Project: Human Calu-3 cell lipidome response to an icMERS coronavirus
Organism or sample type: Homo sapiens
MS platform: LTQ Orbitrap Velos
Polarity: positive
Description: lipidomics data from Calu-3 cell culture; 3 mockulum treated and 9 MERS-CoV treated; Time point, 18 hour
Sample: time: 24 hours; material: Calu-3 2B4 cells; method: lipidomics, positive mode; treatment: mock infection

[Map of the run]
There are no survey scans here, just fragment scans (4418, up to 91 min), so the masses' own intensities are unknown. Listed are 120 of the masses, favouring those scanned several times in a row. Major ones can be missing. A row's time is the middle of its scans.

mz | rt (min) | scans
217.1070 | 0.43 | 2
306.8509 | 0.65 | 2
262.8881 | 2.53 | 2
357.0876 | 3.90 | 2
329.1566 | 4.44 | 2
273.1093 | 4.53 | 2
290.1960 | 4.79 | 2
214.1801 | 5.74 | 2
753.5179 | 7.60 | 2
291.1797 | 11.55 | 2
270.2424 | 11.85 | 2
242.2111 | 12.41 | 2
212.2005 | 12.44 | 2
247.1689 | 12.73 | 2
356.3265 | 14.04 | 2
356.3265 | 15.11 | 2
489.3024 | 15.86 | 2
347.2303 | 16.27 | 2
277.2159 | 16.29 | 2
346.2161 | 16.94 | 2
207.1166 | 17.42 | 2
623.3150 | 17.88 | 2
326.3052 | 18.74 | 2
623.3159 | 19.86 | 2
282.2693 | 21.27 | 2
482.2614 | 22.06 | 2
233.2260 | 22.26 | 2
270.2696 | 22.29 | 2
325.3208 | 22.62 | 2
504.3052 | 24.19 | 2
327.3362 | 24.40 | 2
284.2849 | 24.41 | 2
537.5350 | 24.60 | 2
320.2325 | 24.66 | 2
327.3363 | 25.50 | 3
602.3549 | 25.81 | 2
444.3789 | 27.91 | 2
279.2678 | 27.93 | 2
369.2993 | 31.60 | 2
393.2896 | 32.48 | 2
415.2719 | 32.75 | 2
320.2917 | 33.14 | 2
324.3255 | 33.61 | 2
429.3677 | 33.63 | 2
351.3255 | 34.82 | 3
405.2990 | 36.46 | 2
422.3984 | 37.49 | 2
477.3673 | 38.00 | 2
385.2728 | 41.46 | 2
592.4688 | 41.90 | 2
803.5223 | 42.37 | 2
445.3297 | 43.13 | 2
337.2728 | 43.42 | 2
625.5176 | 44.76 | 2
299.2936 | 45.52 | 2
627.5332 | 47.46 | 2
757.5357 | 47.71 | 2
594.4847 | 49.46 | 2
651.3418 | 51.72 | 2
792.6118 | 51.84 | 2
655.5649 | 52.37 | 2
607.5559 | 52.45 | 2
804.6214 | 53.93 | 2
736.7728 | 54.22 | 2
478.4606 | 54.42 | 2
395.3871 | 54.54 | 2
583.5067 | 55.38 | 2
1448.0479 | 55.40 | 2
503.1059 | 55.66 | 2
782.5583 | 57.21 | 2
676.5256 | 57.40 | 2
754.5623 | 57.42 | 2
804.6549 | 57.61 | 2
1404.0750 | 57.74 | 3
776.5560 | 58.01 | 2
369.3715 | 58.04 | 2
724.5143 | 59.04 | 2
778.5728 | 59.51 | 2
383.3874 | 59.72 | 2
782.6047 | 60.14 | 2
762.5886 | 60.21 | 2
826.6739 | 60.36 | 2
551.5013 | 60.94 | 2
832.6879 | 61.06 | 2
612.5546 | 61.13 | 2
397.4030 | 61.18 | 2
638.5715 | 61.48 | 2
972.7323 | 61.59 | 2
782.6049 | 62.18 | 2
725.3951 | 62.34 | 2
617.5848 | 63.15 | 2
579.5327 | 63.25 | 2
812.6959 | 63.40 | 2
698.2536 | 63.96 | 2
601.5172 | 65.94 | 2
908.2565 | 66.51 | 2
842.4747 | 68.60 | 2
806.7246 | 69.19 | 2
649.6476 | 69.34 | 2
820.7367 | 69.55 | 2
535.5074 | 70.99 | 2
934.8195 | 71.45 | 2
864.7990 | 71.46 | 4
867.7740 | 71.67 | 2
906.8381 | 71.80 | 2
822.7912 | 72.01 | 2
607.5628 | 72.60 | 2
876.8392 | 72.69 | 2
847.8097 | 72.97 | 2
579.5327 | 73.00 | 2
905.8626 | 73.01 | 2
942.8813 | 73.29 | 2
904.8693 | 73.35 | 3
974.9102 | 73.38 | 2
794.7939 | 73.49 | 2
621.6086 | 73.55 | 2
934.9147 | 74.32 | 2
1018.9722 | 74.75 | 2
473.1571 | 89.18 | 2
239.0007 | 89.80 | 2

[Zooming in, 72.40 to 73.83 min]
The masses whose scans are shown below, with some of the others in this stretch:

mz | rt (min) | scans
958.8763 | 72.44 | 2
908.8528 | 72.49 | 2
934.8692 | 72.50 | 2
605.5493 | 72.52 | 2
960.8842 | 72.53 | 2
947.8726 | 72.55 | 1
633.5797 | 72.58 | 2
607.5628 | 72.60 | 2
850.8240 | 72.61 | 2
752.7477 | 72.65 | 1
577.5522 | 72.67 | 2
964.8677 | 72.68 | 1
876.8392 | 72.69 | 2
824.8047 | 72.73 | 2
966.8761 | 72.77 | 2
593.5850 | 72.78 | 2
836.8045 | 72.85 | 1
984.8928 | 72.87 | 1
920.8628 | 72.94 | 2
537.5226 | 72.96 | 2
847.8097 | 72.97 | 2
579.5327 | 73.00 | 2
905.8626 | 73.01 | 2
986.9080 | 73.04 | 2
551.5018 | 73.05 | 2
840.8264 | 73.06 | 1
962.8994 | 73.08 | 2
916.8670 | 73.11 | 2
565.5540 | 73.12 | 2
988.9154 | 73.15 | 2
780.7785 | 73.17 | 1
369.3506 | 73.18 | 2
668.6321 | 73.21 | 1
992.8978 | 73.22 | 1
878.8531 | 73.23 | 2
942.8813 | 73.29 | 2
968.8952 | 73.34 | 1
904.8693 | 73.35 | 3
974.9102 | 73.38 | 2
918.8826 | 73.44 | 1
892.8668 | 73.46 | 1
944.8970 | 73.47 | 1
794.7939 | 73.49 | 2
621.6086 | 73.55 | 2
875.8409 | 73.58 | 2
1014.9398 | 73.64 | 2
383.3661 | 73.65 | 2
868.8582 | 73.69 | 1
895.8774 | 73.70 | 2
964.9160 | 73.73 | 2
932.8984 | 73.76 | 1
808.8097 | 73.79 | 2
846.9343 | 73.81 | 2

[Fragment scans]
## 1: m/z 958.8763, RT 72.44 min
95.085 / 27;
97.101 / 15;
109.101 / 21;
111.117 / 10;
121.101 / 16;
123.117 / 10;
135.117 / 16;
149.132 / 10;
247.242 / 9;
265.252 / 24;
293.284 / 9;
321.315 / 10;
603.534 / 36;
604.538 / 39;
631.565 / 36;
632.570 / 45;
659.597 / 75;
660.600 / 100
[M+NH4]+ of TG 58:3, C61H112O6 (rule-based lipid annotation). Sum composition; the individual chains are not resolved.
Assigned peaks:
95.085: C7H11+
97.101: C7H13+
109.101: C8H13+
111.117: C8H15+
121.101: C9H13+
123.117: C9H15+
135.117: C10H15+
149.132: C11H17+
247.242: C18H31+
265.252: C18H33O+
293.284: C20H37O+
321.315: C22H41O+
603.534: C39H71O4+
631.565: C41H75O4+
659.597: C43H79O4+

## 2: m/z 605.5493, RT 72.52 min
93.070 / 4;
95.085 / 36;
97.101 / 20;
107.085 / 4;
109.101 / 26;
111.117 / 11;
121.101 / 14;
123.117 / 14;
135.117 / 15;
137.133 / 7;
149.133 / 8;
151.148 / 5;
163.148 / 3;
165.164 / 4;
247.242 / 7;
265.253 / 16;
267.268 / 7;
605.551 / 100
The ion is C39H73O4+.
Assigned peaks:
93.070: C7H9+
95.085: C7H11+
97.101: C7H13+
107.085: C8H11+
109.101: C8H13+
111.117: C8H15+
121.101: C9H13+
123.117: C9H15+
135.117: C10H15+
137.133: C10H17+
149.133: C11H17+
151.148: C11H19+
163.148: C12H19+
165.164: C12H21+
247.242: C18H31+
265.253: C18H33O+
267.268: C18H35O+
605.551: C39H73O4+ precursor

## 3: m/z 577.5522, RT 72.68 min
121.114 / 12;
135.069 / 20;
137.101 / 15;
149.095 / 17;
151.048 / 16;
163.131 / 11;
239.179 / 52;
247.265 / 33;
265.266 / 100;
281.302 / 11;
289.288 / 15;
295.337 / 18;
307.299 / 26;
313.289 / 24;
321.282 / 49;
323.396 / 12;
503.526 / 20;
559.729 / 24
Unassigned.

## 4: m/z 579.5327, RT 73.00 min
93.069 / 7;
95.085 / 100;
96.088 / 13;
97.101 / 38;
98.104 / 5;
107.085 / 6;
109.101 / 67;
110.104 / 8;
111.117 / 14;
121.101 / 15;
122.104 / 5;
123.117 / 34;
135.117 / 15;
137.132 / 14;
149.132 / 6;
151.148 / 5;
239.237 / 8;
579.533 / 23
Tentative composition C37H71O4+.
Assigned peaks:
93.069: C7H9+
95.085: C7H11+
97.101: C7H13+
107.085: C8H11+
109.101: C8H13+
111.117: C8H15+
121.101: C9H13+
123.117: C9H15+
135.117: C10H15+
137.132: C10H17+
149.132: C11H17+
151.148: C11H19+
239.237: C16H31O+
579.533: C37H71O4+ precursor

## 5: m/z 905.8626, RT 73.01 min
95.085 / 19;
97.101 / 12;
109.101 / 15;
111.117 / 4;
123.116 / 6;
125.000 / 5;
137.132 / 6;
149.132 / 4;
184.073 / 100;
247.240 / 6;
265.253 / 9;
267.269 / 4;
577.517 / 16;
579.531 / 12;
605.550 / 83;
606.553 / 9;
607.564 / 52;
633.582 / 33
Small ions: 137.132 C10H17+, 123.116 C9H15+, 109.101 C8H13+, 97.101 C7H13+, 95.085 C7H11+.

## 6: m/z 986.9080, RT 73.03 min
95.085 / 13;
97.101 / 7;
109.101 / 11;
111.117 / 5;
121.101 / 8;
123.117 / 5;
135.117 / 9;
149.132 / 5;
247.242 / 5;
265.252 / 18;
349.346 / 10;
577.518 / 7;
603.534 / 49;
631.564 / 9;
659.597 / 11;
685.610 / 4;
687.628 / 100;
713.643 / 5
Lipid: TG 60:3 (C63H116O6, [M+NH4]+).
Assigned peaks:
95.085: C7H11+
97.101: C7H13+
109.101: C8H13+
111.117: C8H15+
121.101: C9H13+
123.117: C9H15+
135.117: C10H15+
149.132: C11H17+
247.242: C18H31+
265.252: C18H33O+
349.346: C24H45O+
577.518: C37H69O4+
603.534: C39H71O4+
631.564: C41H75O4+
659.597: C43H79O4+
687.628: C45H83O4+
713.643: C47H85O4+

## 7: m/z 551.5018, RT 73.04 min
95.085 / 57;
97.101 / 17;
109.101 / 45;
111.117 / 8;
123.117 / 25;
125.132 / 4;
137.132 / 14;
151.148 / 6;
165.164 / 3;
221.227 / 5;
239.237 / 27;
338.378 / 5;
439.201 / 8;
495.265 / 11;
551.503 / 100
The ion is C35H67O4+.
Assigned peaks:
95.085: C7H11+
97.101: C7H13+
109.101: C8H13+
111.117: C8H15+
123.117: C9H15+
125.132: C9H17+
137.132: C10H17+
151.148: C11H19+
165.164: C12H21+
239.237: C16H31O+
551.503: C35H67O4+ precursor

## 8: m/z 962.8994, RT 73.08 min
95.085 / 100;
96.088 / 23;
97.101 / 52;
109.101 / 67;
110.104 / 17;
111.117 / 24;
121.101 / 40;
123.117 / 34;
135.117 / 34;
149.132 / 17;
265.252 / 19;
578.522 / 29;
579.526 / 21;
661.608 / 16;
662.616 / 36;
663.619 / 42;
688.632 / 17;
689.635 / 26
Tentative composition C61H118NO6+.

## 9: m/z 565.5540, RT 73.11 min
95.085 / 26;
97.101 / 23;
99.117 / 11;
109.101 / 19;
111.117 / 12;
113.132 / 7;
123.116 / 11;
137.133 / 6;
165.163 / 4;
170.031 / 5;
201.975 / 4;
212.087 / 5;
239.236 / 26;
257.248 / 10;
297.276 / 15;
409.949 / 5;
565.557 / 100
Tentative formulas, best first: C37H73O3+, score 0.82. If right, neutral C37H72O3, [M+H]+. Under C37H73O3+: peaks explained: 257.248 C16H33O2+, 239.236 C16H31O+, 165.163 C12H21+, 137.133 C10H17+, 123.116 C9H15+, 113.132 C8H17+, 111.117 C8H15+, 109.101 C8H13+, 99.117 C7H15+, 97.101 C7H13+, 95.085 C7H11+.

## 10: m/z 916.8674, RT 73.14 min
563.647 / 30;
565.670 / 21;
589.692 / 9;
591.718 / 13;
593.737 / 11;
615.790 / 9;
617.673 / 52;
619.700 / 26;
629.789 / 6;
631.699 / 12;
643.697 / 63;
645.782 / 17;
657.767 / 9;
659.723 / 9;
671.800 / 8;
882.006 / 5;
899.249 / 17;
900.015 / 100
Tentative composition C59H114NO5+. A better scan would help confirm this.

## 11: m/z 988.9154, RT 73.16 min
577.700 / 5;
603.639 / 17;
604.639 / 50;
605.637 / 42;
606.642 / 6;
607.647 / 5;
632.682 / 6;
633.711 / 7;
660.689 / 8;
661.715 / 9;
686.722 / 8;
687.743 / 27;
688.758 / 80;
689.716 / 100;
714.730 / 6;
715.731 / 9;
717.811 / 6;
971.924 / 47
The ion is C63H120NO6+. The selected precursor is its M+2 isotope peak.

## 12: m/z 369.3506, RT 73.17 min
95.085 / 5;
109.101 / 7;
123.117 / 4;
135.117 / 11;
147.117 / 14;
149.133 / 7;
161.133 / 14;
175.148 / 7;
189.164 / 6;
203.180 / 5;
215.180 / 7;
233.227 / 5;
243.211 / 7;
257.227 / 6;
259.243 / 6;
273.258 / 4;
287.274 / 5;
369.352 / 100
The ion is C27H45+. Class: Steroids and steroid derivatives.
Assigned peaks:
95.085: C7H11+
109.101: C8H13+
123.117: C9H15+
135.117: C10H15+
147.117: C11H15+
149.133: C11H17+
161.133: C12H17+
175.148: C13H19+
189.164: C14H21+
203.180: C15H23+
215.180: C16H23+
233.227: C17H29+
243.211: C18H27+
257.227: C19H29+
259.243: C19H31+
273.258: C20H33+
287.274: C21H35+
369.352: C27H45+ precursor

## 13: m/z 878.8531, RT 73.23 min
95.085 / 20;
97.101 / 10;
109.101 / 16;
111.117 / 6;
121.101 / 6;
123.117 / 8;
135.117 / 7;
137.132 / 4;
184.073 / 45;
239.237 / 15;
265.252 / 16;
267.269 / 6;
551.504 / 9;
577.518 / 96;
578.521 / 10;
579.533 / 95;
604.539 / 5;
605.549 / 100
Small ions: 135.117 C10H15+, 123.117 C9H15+, 121.101 C9H13+, 111.117 C8H15+, 109.101 C8H13+, 97.101 C7H13+, 95.085 C7H11+.

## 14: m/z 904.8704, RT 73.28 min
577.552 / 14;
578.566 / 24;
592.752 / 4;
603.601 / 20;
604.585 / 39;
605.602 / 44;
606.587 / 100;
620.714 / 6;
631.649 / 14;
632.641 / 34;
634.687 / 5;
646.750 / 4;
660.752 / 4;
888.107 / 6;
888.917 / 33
Tentative composition C58H114NO5+. A better scan would help confirm this.

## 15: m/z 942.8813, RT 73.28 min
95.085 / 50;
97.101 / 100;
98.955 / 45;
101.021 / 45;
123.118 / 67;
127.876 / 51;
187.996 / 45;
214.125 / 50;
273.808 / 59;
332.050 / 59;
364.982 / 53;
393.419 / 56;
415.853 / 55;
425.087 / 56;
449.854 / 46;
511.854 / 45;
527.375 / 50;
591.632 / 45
Tentative composition C61H116NO5+. A better scan would help confirm this.

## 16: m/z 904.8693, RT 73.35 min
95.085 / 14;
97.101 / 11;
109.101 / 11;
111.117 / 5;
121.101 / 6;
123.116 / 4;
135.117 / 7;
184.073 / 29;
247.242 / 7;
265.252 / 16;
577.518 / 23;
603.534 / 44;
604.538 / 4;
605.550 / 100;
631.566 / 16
Tentative composition C58H114NO5+. A better scan would help confirm this.
Assigned peaks:
95.085: C7H11+
97.101: C7H13+
109.101: C8H13+
111.117: C8H15+
121.101: C9H13+
123.116: C9H15+
135.117: C10H15+
247.242: C18H31+
265.252: C18H33O+
577.518: C37H69O4+
605.550: C39H73O4+

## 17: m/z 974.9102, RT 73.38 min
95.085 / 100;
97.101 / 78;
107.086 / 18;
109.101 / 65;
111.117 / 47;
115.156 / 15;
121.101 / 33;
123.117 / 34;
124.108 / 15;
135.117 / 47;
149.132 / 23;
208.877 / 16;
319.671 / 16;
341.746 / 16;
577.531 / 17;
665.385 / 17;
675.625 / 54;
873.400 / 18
Tentative composition C62H120NO6+.
Assigned peaks:
95.085: C7H11+
97.101: C7H13+
107.086: C8H11+
109.101: C8H13+
111.117: C8H15+
121.101: C9H13+
123.117: C9H15+
135.117: C10H15+
149.132: C11H17+
675.625: C44H83O4+

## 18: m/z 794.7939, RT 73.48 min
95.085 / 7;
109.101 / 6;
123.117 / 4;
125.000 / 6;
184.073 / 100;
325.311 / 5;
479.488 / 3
Small ions: 109.101 C8H13+, 95.085 C7H11+.

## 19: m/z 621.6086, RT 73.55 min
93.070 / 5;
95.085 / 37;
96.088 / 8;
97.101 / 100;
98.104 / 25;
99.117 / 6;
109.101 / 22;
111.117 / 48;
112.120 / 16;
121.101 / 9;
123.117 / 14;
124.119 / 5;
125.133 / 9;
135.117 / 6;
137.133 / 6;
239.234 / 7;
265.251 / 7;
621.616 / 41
Small ions: 137.133 C10H17+, 135.117 C10H15+, 125.133 C9H17+, 123.117 C9H15+, 121.101 C9H13+, 111.117 C8H15+, 109.101 C8H13+, 99.117 C7H15+, 97.101 C7H13+, 95.085 C7H11+, 93.070 C7H9+. Tentative formulas, best first: C43H77N2+, score 0.11.

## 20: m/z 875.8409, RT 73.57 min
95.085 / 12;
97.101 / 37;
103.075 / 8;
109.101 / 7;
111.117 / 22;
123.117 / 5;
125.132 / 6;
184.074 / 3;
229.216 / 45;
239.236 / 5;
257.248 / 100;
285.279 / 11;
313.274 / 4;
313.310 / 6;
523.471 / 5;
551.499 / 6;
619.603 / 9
Ion C57H111O5+, likely [M+H]+ of C57H110O5; structure open.
Assigned peaks:
95.085: C7H11+
97.101: C7H13+
103.075: C5H11O2+
109.101: C8H13+
111.117: C8H15+
123.117: C9H15+
125.132: C9H17+
229.216: C14H29O2+
239.236: C16H31O+
257.248: C16H33O2+
285.279: C18H37O2+
313.310: C20H41O2+
523.471: C33H63O4+
619.603: C41H79O3+

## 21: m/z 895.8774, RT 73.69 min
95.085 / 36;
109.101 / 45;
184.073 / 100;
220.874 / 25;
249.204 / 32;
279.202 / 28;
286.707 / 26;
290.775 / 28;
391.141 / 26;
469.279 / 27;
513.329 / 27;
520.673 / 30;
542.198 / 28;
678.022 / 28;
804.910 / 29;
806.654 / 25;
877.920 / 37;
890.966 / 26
Small ions: 109.101 C8H13+, 95.085 C7H11+.

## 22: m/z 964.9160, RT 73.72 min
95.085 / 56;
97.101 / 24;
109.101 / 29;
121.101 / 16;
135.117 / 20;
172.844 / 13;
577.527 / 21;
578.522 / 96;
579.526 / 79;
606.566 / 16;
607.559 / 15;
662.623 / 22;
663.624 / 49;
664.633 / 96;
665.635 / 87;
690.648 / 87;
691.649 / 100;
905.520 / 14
Tentative composition C61H120NO6+. The selected precursor is its M+2 isotope peak.

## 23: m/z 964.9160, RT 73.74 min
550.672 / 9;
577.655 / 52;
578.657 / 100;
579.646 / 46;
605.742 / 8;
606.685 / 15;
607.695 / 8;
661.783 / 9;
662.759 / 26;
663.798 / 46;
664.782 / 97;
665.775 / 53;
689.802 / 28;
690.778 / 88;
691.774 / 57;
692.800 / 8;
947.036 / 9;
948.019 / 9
Tentative composition C61H120NO6+. The selected precursor is its M+2 isotope peak.

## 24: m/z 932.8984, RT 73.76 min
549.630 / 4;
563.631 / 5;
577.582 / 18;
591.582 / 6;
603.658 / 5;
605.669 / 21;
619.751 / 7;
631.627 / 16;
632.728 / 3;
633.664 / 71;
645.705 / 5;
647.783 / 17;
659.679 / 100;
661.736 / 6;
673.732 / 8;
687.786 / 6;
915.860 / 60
Tentative composition C60H118NO5+. A better scan would help confirm this.

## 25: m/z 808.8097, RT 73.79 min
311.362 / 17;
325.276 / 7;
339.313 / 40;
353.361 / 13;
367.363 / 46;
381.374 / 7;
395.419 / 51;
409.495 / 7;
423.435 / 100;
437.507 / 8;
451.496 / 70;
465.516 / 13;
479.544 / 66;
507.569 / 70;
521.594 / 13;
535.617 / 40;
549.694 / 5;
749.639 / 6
Tentative composition C52H106NO4+. A better scan would help confirm this.

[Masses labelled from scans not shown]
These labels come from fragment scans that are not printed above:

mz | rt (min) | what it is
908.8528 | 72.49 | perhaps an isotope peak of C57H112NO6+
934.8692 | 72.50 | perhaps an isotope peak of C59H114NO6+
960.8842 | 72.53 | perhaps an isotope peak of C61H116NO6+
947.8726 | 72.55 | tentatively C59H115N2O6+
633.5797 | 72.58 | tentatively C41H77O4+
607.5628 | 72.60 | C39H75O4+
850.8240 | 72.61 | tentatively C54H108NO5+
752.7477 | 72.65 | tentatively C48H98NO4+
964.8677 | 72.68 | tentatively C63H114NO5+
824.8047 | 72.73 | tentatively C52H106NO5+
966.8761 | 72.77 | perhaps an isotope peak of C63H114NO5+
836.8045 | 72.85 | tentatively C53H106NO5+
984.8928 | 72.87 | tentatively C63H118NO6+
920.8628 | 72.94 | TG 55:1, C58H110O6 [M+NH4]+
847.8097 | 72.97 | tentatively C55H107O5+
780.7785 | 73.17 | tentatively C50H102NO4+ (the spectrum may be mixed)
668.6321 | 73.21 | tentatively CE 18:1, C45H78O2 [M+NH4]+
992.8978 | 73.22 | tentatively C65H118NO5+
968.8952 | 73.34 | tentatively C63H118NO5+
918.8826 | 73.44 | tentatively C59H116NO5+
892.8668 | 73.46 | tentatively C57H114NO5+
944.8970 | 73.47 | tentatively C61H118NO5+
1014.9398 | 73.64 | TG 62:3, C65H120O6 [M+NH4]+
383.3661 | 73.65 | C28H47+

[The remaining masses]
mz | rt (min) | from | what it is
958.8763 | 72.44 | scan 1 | TG 58:3, C61H112O6 [M+NH4]+
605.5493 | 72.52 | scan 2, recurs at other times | C39H73O4+ (perhaps background, or a peak's tail)
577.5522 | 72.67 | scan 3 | not assigned
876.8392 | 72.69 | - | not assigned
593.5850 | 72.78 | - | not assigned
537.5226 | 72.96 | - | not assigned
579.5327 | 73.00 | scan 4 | tentatively C37H71O4+
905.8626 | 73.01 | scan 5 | not assigned
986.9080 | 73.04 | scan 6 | TG 60:3, C63H116O6 [M+NH4]+
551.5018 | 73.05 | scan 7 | C35H67O4+
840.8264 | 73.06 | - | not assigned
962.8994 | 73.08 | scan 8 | perhaps an isotope peak of C61H118NO6+
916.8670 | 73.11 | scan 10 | tentatively C59H114NO5+
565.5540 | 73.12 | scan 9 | not assigned
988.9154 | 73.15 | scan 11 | perhaps an isotope peak of C63H120NO6+
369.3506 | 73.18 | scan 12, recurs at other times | C27H45+ (perhaps background, or a peak's tail)
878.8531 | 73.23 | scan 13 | not assigned
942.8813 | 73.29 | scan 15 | tentatively C61H116NO5+
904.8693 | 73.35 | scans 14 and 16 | tentatively C58H114NO5+
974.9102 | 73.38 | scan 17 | tentatively C62H120NO6+
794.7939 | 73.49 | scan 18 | not assigned
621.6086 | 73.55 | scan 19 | not assigned
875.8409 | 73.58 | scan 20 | probably C57H110O5 [M+H]+
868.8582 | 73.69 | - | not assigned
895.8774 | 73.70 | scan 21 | not assigned
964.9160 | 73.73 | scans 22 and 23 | perhaps an isotope peak of C61H120NO6+
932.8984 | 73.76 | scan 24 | tentatively C60H118NO5+
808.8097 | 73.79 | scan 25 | tentatively C52H106NO4+
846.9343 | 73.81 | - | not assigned